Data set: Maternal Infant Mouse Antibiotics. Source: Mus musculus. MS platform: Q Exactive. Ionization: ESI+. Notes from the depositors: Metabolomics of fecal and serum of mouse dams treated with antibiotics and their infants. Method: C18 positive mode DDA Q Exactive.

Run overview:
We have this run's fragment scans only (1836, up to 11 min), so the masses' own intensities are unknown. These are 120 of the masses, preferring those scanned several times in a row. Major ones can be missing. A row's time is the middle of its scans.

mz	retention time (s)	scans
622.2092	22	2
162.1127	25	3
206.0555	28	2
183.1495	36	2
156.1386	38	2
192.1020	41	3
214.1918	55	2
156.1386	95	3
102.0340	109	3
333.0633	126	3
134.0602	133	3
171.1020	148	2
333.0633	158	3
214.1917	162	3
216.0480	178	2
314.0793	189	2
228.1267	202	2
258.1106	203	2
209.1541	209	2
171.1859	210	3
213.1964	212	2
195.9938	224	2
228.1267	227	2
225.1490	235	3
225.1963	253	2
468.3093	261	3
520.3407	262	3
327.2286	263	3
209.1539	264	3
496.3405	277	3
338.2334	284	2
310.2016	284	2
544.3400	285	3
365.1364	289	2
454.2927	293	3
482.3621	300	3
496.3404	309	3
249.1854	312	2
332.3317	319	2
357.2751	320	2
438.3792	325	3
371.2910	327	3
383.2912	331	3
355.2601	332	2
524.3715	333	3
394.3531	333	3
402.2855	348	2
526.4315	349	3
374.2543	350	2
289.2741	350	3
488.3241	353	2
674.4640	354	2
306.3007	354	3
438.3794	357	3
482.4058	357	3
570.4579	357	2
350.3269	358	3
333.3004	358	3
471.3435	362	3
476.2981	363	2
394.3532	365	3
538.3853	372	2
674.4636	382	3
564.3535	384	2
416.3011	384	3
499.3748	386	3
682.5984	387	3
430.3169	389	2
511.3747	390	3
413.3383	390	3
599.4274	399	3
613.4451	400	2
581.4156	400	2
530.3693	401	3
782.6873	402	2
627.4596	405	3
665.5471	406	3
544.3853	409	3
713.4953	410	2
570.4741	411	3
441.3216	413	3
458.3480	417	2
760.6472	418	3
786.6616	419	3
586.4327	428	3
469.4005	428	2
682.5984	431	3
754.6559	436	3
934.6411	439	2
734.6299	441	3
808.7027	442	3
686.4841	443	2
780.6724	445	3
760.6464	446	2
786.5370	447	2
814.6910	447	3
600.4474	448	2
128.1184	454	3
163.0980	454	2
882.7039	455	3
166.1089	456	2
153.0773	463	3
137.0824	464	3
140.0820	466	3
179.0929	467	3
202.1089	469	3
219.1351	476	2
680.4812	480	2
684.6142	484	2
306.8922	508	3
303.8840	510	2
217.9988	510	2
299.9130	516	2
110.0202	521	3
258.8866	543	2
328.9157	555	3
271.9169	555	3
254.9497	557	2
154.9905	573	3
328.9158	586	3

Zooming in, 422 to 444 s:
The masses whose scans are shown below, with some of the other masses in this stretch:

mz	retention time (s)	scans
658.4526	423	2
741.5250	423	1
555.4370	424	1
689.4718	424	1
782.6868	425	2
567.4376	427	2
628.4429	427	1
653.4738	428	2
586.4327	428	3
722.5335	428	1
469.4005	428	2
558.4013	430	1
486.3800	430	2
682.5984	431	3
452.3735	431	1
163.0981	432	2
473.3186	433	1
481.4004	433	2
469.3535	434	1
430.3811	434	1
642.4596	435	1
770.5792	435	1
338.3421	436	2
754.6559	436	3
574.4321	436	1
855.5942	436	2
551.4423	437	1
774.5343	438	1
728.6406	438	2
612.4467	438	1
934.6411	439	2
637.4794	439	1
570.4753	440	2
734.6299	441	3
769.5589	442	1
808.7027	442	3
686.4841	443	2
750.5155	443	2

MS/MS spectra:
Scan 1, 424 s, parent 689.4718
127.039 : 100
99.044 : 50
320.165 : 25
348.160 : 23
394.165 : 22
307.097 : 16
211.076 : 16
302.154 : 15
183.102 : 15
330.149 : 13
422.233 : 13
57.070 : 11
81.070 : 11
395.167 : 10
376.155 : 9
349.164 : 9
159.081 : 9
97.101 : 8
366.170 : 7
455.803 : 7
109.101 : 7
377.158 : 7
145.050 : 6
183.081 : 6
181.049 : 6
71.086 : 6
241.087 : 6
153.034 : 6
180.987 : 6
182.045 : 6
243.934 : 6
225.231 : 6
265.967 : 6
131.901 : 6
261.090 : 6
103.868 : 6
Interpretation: By mass alone: 145.050 C6H9O4+, 127.039 C6H7O3+, 109.101 C8H13+, 99.044 C5H7O2+, 97.101 C7H13+, 81.070 C6H9+, 71.086 C5H11+, 57.070 C4H9+. No confident formula. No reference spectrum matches.

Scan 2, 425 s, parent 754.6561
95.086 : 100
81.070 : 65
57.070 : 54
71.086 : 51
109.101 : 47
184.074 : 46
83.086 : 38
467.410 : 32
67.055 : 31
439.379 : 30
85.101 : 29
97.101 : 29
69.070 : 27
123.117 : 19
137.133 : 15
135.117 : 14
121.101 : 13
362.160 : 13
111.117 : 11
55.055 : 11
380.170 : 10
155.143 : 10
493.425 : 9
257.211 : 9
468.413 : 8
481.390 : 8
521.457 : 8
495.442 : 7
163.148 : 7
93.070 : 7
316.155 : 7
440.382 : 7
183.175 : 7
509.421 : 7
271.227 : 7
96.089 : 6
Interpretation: Formula only (level 4): ion C45H88NO7+; adduct uncertain.
Peaks:
55.055: C4H7+
57.070: C4H9+
67.055: C5H7+
69.070: C5H9+
71.086: C5H11+
81.070: C6H9+
83.086: C6H11+
85.101: C6H13+
93.070: C7H9+
95.086: C7H11+
97.101: C7H13+
109.101: C8H13+
111.117: C8H15+
121.101: C9H13+
123.117: C9H15+
135.117: C10H15+
137.133: C10H17+
155.143: C10H19O+
163.148: C12H19+
183.175: C12H23O+
257.211: C15H29O3+
271.227: C16H31O3+
439.379: C27H51O4+
467.410: C29H55O4+
481.390: C29H53O5+
493.425: C31H57O4+
495.442: C31H59O4+
509.421: C31H57O5+
521.457: C33H61O4+

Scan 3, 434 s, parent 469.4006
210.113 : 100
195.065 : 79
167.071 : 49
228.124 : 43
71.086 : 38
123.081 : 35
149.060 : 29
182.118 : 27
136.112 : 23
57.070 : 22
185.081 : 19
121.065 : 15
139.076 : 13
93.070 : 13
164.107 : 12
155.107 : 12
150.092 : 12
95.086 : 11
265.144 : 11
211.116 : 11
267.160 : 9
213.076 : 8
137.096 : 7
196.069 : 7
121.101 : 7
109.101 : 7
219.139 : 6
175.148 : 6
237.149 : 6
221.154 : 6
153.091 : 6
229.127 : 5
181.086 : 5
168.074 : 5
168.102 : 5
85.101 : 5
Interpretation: Ion formula probably C27H53N2O4+. This ion alone may not settle the call. Estimated probability 0.66.
Peaks:
57.070: C4H9+
71.086: C5H11+
85.101: C6H13+
93.070: C7H9+
95.086: C7H11+
109.101: C8H13+
121.065: C8H9O+
121.101: C9H13+
123.081: C8H11O+
136.112: C9H14N+
137.096: C9H13O+
139.076: C8H11O2+
149.060: C9H9O2+
150.092: C9H12NO+
153.091: C9H13O2+
155.107: C9H15O2+
164.107: C10H14NO+
167.071: C9H11O3+
168.102: C9H14NO2+
175.148: C13H19+
181.086: C10H13O3+
182.118: C10H16NO2+
185.081: C9H13O4+
195.065: C10H11O4+
210.113: C11H16NO3+
219.139: C14H19O2+
221.154: C14H21O2+
228.124: C11H18NO4+
237.149: C14H21O3+

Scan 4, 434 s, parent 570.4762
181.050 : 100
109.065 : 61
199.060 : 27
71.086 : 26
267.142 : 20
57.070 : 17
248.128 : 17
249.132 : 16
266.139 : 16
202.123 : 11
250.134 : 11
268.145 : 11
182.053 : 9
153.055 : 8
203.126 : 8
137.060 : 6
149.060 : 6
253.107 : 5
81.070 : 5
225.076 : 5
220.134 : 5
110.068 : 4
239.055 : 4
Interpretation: C33H64NO6+; most likely C33H60O6 as [M+NH4]+. No structure assigned. Estimated probability 0.88.
Chance of each structure for C33H60O6 [M+NH4]+:
0.19 tris(2-ethylhexyl) cyclohexane-1,2,4-tricarboxylate, CCCCC(CC)COC(=O)C1CCC(C(=O)OCC(CC)CCCC)C(C(=O)OCC(CC)CCCC)C1
0.05 tris(2-ethylhexyl) cyclohexane-1,2,3-tricarboxylate, CCCCC(CC)COC(=O)C1CCCC(C(=O)OCC(CC)CCCC)C1C(=O)OCC(CC)CCCC
0.05 tris(2-ethylhexyl) cyclohexane-1,3,5-tricarboxylate, CCCCC(CC)COC(=O)C1CC(C(=O)OCC(CC)CCCC)CC(C(=O)OCC(CC)CCCC)C1
0.04 tris(6-methylheptyl) cyclohexane-1,2,4-tricarboxylate, CC(C)CCCCCOC(=O)C1CCC(C(=O)OCCCCCC(C)C)C(C(=O)OCCCCCC(C)C)C1
0.04 trioctyl cyclohexane-1,2,4-tricarboxylate, CCCCCCCCOC(=O)C1CCC(C(=O)OCCCCCCCC)C(C(=O)OCCCCCCCC)C1
0.63 none of these
Peaks:
57.070: C4H9+
71.086: C5H11+
81.070: C6H9+
109.065: C7H9O+
137.060: C8H9O2+
149.060: C9H9O2+
153.055: C8H9O3+
181.050: C9H9O4+
199.060: C9H11O5+
202.123: C13H16NO+
220.134: C13H18NO2+
225.076: C11H13O5+
248.128: C14H18NO3+
253.107: C13H17O5+
266.139: C14H20NO4+

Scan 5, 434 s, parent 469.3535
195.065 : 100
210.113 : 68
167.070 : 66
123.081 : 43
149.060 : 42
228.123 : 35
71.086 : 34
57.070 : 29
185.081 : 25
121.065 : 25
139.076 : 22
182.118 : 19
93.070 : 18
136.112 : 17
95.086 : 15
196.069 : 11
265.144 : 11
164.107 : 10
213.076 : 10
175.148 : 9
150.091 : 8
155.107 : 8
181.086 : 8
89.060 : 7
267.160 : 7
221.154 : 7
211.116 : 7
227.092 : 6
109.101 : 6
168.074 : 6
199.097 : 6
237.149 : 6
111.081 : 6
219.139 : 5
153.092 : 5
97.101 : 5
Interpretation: C27H49O6+; most likely C27H48O6 as [M+H]+. No structure assigned. Estimated probability 0.72.
Peaks:
57.070: C4H9+
71.086: C5H11+
93.070: C7H9+
95.086: C7H11+
97.101: C7H13+
109.101: C8H13+
111.081: C7H11O+
121.065: C8H9O+
123.081: C8H11O+
139.076: C8H11O2+
149.060: C9H9O2+
153.092: C9H13O2+
155.107: C9H15O2+
167.070: C9H11O3+
175.148: C13H19+
181.086: C10H13O3+
185.081: C9H13O4+
195.065: C10H11O4+
199.097: C10H15O4+
213.076: C10H13O5+
219.139: C14H19O2+
221.154: C14H21O2+
227.092: C11H15O5+
237.149: C14H21O3+
267.160: C15H23O4+

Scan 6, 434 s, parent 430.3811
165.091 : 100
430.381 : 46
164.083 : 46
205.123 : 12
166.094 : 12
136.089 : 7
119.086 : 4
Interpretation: By mass alone: 165.091 C10H13O2+. Tentative formulas, best first: C25H53NO2P+ 0.09. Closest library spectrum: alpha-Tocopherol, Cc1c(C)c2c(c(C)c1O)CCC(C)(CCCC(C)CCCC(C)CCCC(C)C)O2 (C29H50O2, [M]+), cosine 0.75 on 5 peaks; too weak to name it.

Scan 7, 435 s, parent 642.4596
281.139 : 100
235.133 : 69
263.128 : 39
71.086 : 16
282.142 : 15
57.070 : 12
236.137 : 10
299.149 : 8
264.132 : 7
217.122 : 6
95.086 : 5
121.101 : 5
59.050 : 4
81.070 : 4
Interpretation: By mass alone: 95.086 C7H11+, 71.086 C5H11+, 57.070 C4H9+. No confident formula. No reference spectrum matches.

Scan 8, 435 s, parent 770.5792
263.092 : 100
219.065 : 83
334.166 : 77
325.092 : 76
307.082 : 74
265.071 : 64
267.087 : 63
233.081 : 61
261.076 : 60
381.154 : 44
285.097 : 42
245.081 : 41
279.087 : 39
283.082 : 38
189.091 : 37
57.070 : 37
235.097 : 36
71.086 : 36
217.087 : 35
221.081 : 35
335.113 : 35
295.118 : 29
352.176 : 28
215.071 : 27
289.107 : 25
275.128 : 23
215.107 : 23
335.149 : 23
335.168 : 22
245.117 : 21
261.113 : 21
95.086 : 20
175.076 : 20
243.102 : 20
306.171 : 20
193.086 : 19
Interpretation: By mass alone: 95.086 C7H11+, 71.086 C5H11+, 57.070 C4H9+. No confident formula. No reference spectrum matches.

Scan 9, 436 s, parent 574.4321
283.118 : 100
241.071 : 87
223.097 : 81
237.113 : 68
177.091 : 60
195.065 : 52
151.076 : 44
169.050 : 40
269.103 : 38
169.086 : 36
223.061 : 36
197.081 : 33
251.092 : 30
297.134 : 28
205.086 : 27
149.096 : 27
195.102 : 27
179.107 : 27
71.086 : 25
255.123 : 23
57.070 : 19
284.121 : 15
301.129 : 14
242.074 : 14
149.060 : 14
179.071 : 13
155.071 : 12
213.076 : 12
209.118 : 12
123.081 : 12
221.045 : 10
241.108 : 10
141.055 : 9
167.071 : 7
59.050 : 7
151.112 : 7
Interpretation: C31H60NO8+; most likely C31H56O8 as [M+NH4]+. No structure assigned. Estimated probability 0.74.
Peaks:
57.070: C4H9+
59.050: C3H7O+
71.086: C5H11+
123.081: C8H11O+
141.055: C7H9O3+
149.060: C9H9O2+
149.096: C10H13O+
151.076: C9H11O2+
151.112: C10H15O+
155.071: C8H11O3+
167.071: C9H11O3+
169.050: C8H9O4+
169.086: C9H13O3+
177.091: C11H13O2+
179.071: C10H11O3+
179.107: C11H15O2+
195.065: C10H11O4+
195.102: C11H15O3+
197.081: C10H13O4+
205.086: C12H13O3+
209.118: C12H17O3+
213.076: C10H13O5+
221.045: C11H9O5+
223.061: C11H11O5+
223.097: C12H15O4+
237.113: C13H17O4+
241.071: C11H13O6+
241.108: C12H17O5+
251.092: C13H15O5+
255.123: C13H19O5+
269.103: C13H17O6+
283.118: C14H19O6+
297.134: C15H21O6+
301.129: C14H21O7+

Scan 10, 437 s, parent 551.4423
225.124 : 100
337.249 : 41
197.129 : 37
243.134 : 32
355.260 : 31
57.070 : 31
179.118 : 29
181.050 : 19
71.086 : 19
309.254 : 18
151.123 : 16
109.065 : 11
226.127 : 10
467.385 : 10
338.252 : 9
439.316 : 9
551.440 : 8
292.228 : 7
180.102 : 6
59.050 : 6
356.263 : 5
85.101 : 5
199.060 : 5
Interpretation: Ion formula probably C32H59N2O5+. Estimated probability 0.76.
Peaks:
57.070: C4H9+
59.050: C3H7O+
71.086: C5H11+
85.101: C6H13+
109.065: C7H9O+
151.123: C9H15N2+
179.118: C10H15N2O+
180.102: C10H14NO2+
181.050: C9H9O4+
197.129: C10H17N2O2+
199.060: C9H11O5+
225.124: C11H17N2O3+
243.134: C11H19N2O4+
292.228: C18H30NO2+
309.254: C18H33N2O2+
337.249: C19H33N2O3+
355.260: C19H35N2O4+ loss of C13H24O
439.316: C24H43N2O5+ loss of C8H16
467.385: C27H51N2O4+ loss of C5H8O
551.440: C32H59N2O5+ precursor

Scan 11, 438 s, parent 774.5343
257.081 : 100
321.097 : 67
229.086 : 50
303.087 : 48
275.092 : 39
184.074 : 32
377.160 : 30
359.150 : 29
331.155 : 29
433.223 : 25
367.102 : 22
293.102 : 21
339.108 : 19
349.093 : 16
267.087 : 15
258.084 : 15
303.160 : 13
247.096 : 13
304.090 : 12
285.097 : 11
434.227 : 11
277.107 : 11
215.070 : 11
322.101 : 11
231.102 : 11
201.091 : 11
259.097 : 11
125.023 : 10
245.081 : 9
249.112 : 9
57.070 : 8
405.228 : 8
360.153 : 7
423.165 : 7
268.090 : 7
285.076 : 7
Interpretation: By mass alone: 125.023 C6H5O3+, 57.070 C4H9+. No confident formula. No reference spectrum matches.

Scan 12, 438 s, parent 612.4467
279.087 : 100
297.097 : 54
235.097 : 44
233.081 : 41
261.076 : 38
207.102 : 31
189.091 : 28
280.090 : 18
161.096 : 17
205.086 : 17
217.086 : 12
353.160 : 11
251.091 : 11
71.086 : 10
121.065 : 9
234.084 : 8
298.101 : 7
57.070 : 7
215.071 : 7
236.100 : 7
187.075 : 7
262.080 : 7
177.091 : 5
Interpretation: Ion formula probably C34H62NO8+. Estimated probability 0.54.
Peaks:
57.070: C4H9+
71.086: C5H11+
121.065: C8H9O+
161.096: C11H13O+
177.091: C11H13O2+
187.075: C12H11O2+
189.091: C12H13O2+
205.086: C12H13O3+
207.102: C12H15O3+
215.071: C13H11O3+
217.086: C13H13O3+
233.081: C13H13O4+
235.097: C13H15O4+
251.091: C13H15O5+
261.076: C14H13O5+
279.087: C14H15O6+
297.097: C14H17O7+

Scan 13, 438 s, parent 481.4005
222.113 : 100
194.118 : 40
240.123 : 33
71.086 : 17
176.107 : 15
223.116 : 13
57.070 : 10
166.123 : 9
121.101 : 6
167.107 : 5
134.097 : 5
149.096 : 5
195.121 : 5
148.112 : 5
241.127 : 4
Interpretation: C28H53N2O4+; most likely C28H49NO4 as [M+NH4]+. No structure assigned. Estimated probability 0.80.
Peaks:
57.070: C4H9+
71.086: C5H11+
121.101: C9H13+
134.097: C9H12N+
148.112: C10H14N+
149.096: C10H13O+
166.123: C10H16NO+
167.107: C10H15O2+
176.107: C11H14NO+
194.118: C11H16NO2+
222.113: C12H16NO3+
240.123: C12H18NO4+

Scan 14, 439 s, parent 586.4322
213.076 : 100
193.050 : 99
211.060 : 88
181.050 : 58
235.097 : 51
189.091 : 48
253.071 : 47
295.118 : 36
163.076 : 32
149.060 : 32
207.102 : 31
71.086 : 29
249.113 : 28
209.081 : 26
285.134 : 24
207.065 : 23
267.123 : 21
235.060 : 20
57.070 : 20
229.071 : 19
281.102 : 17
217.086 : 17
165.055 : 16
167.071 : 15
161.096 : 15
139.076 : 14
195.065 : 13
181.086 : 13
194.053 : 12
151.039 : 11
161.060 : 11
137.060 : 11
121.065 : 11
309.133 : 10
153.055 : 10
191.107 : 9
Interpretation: C32H60NO8+; most likely C32H56O8 as [M+NH4]+. No structure assigned. A better scan would help confirm this. Estimated probability 0.72.
Peaks:
57.070: C4H9+
71.086: C5H11+
121.065: C8H9O+
137.060: C8H9O2+
139.076: C8H11O2+
149.060: C9H9O2+
151.039: C8H7O3+
153.055: C8H9O3+
161.060: C10H9O2+
161.096: C11H13O+
163.076: C10H11O2+
165.055: C9H9O3+
167.071: C9H11O3+
181.050: C9H9O4+
181.086: C10H13O3+
189.091: C12H13O2+
191.107: C12H15O2+
193.050: C10H9O4+
195.065: C10H11O4+
207.065: C11H11O4+
207.102: C12H15O3+
209.081: C11H13O4+
211.060: C10H11O5+
213.076: C10H13O5+
217.086: C13H13O3+
229.071: C10H13O6+
235.060: C12H11O5+
235.097: C13H15O4+
249.113: C14H17O4+
253.071: C12H13O6+
267.123: C14H19O5+
281.102: C14H17O6+
285.134: C14H21O6+
295.118: C15H19O6+
309.133: C16H21O6+

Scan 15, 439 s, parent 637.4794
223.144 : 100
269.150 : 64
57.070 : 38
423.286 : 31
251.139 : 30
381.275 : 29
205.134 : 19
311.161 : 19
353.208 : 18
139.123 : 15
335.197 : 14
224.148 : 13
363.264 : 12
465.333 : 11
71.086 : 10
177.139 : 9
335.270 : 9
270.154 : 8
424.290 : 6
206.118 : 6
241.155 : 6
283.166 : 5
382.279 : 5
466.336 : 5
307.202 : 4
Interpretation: Ion formula probably C36H65N2O7+. Estimated probability 0.50.
Peaks:
57.070: C4H9+
71.086: C5H11+
139.123: C8H15N2+
177.139: C11H17N2+
205.134: C12H17N2O+
206.118: C12H16NO2+
223.144: C12H19N2O2+
241.155: C12H21N2O3+
251.139: C13H19N2O3+
269.150: C13H21N2O4+
283.166: C14H23N2O4+
307.202: C17H27N2O3+
311.161: C15H23N2O5+
335.197: C18H27N2O4+
335.270: C20H35N2O2+
353.208: C18H29N2O5+
363.264: C21H35N2O3+
381.275: C21H37N2O4+
423.286: C23H39N2O5+
465.333: C26H45N2O5+ loss of C10H20O2

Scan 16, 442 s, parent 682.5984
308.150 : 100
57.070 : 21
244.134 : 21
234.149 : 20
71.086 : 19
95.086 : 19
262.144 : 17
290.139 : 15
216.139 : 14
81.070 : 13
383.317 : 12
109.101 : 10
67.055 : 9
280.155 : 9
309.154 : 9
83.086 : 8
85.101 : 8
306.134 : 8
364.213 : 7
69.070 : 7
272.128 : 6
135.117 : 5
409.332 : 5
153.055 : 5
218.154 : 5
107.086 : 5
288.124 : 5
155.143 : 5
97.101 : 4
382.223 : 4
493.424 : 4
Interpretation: Ion formula C41H80NO6+; adduct and structure open. Estimated probability 0.96.
Peaks:
57.070: C4H9+
67.055: C5H7+
69.070: C5H9+
71.086: C5H11+
81.070: C6H9+
83.086: C6H11+
85.101: C6H13+
95.086: C7H11+
97.101: C7H13+
107.086: C8H11+
109.101: C8H13+
135.117: C10H15+
153.055: C8H9O3+
155.143: C10H19O+
216.139: C14H18NO+
218.154: C14H20NO+
234.149: C14H20NO2+
244.134: C15H18NO2+
262.144: C15H20NO3+
280.155: C15H22NO4+
383.317: C23H43O4+
409.332: C25H45O4+
493.424: C31H57O4+ loss of C10H23NO2

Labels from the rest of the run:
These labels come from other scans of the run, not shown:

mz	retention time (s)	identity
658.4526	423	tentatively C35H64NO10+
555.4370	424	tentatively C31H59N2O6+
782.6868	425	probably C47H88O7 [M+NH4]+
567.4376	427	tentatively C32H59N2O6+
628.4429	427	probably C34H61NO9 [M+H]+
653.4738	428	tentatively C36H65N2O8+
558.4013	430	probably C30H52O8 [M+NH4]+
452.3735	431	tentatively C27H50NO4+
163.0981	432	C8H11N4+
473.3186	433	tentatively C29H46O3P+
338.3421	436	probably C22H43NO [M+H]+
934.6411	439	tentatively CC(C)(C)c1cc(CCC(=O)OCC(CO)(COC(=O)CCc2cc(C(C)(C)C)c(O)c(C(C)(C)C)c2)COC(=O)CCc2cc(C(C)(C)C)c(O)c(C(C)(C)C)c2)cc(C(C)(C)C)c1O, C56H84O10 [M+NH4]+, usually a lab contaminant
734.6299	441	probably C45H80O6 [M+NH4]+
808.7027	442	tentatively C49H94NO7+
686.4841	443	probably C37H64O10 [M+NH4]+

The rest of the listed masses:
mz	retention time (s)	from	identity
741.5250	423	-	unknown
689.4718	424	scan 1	unknown
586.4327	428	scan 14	probably C32H56O8 [M+NH4]+
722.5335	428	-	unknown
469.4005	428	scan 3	tentatively C27H53N2O4+
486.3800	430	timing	probably [M+NH4]+ of the molecule that gives 469.3535 (C27H48O6)
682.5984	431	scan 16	C41H80NO6+
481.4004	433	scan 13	probably C28H49NO4 [M+NH4]+
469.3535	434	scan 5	probably C27H48O6 [M+H]+
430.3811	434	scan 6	unknown
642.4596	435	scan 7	unknown
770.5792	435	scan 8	unknown
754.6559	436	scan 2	C45H88NO7+
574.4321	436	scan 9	probably C31H56O8 [M+NH4]+
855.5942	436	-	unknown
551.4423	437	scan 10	tentatively C32H59N2O5+
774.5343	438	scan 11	unknown
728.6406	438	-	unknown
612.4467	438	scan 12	tentatively C34H62NO8+
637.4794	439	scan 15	tentatively C36H65N2O7+
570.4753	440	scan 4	probably C33H60O6 [M+NH4]+
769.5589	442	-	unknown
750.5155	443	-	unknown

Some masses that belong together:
- At 434 s, 2 masses probably come from one molecule, C27H48O6: 469.3535 [M+H]+ and 486.3800 [M+NH4]+.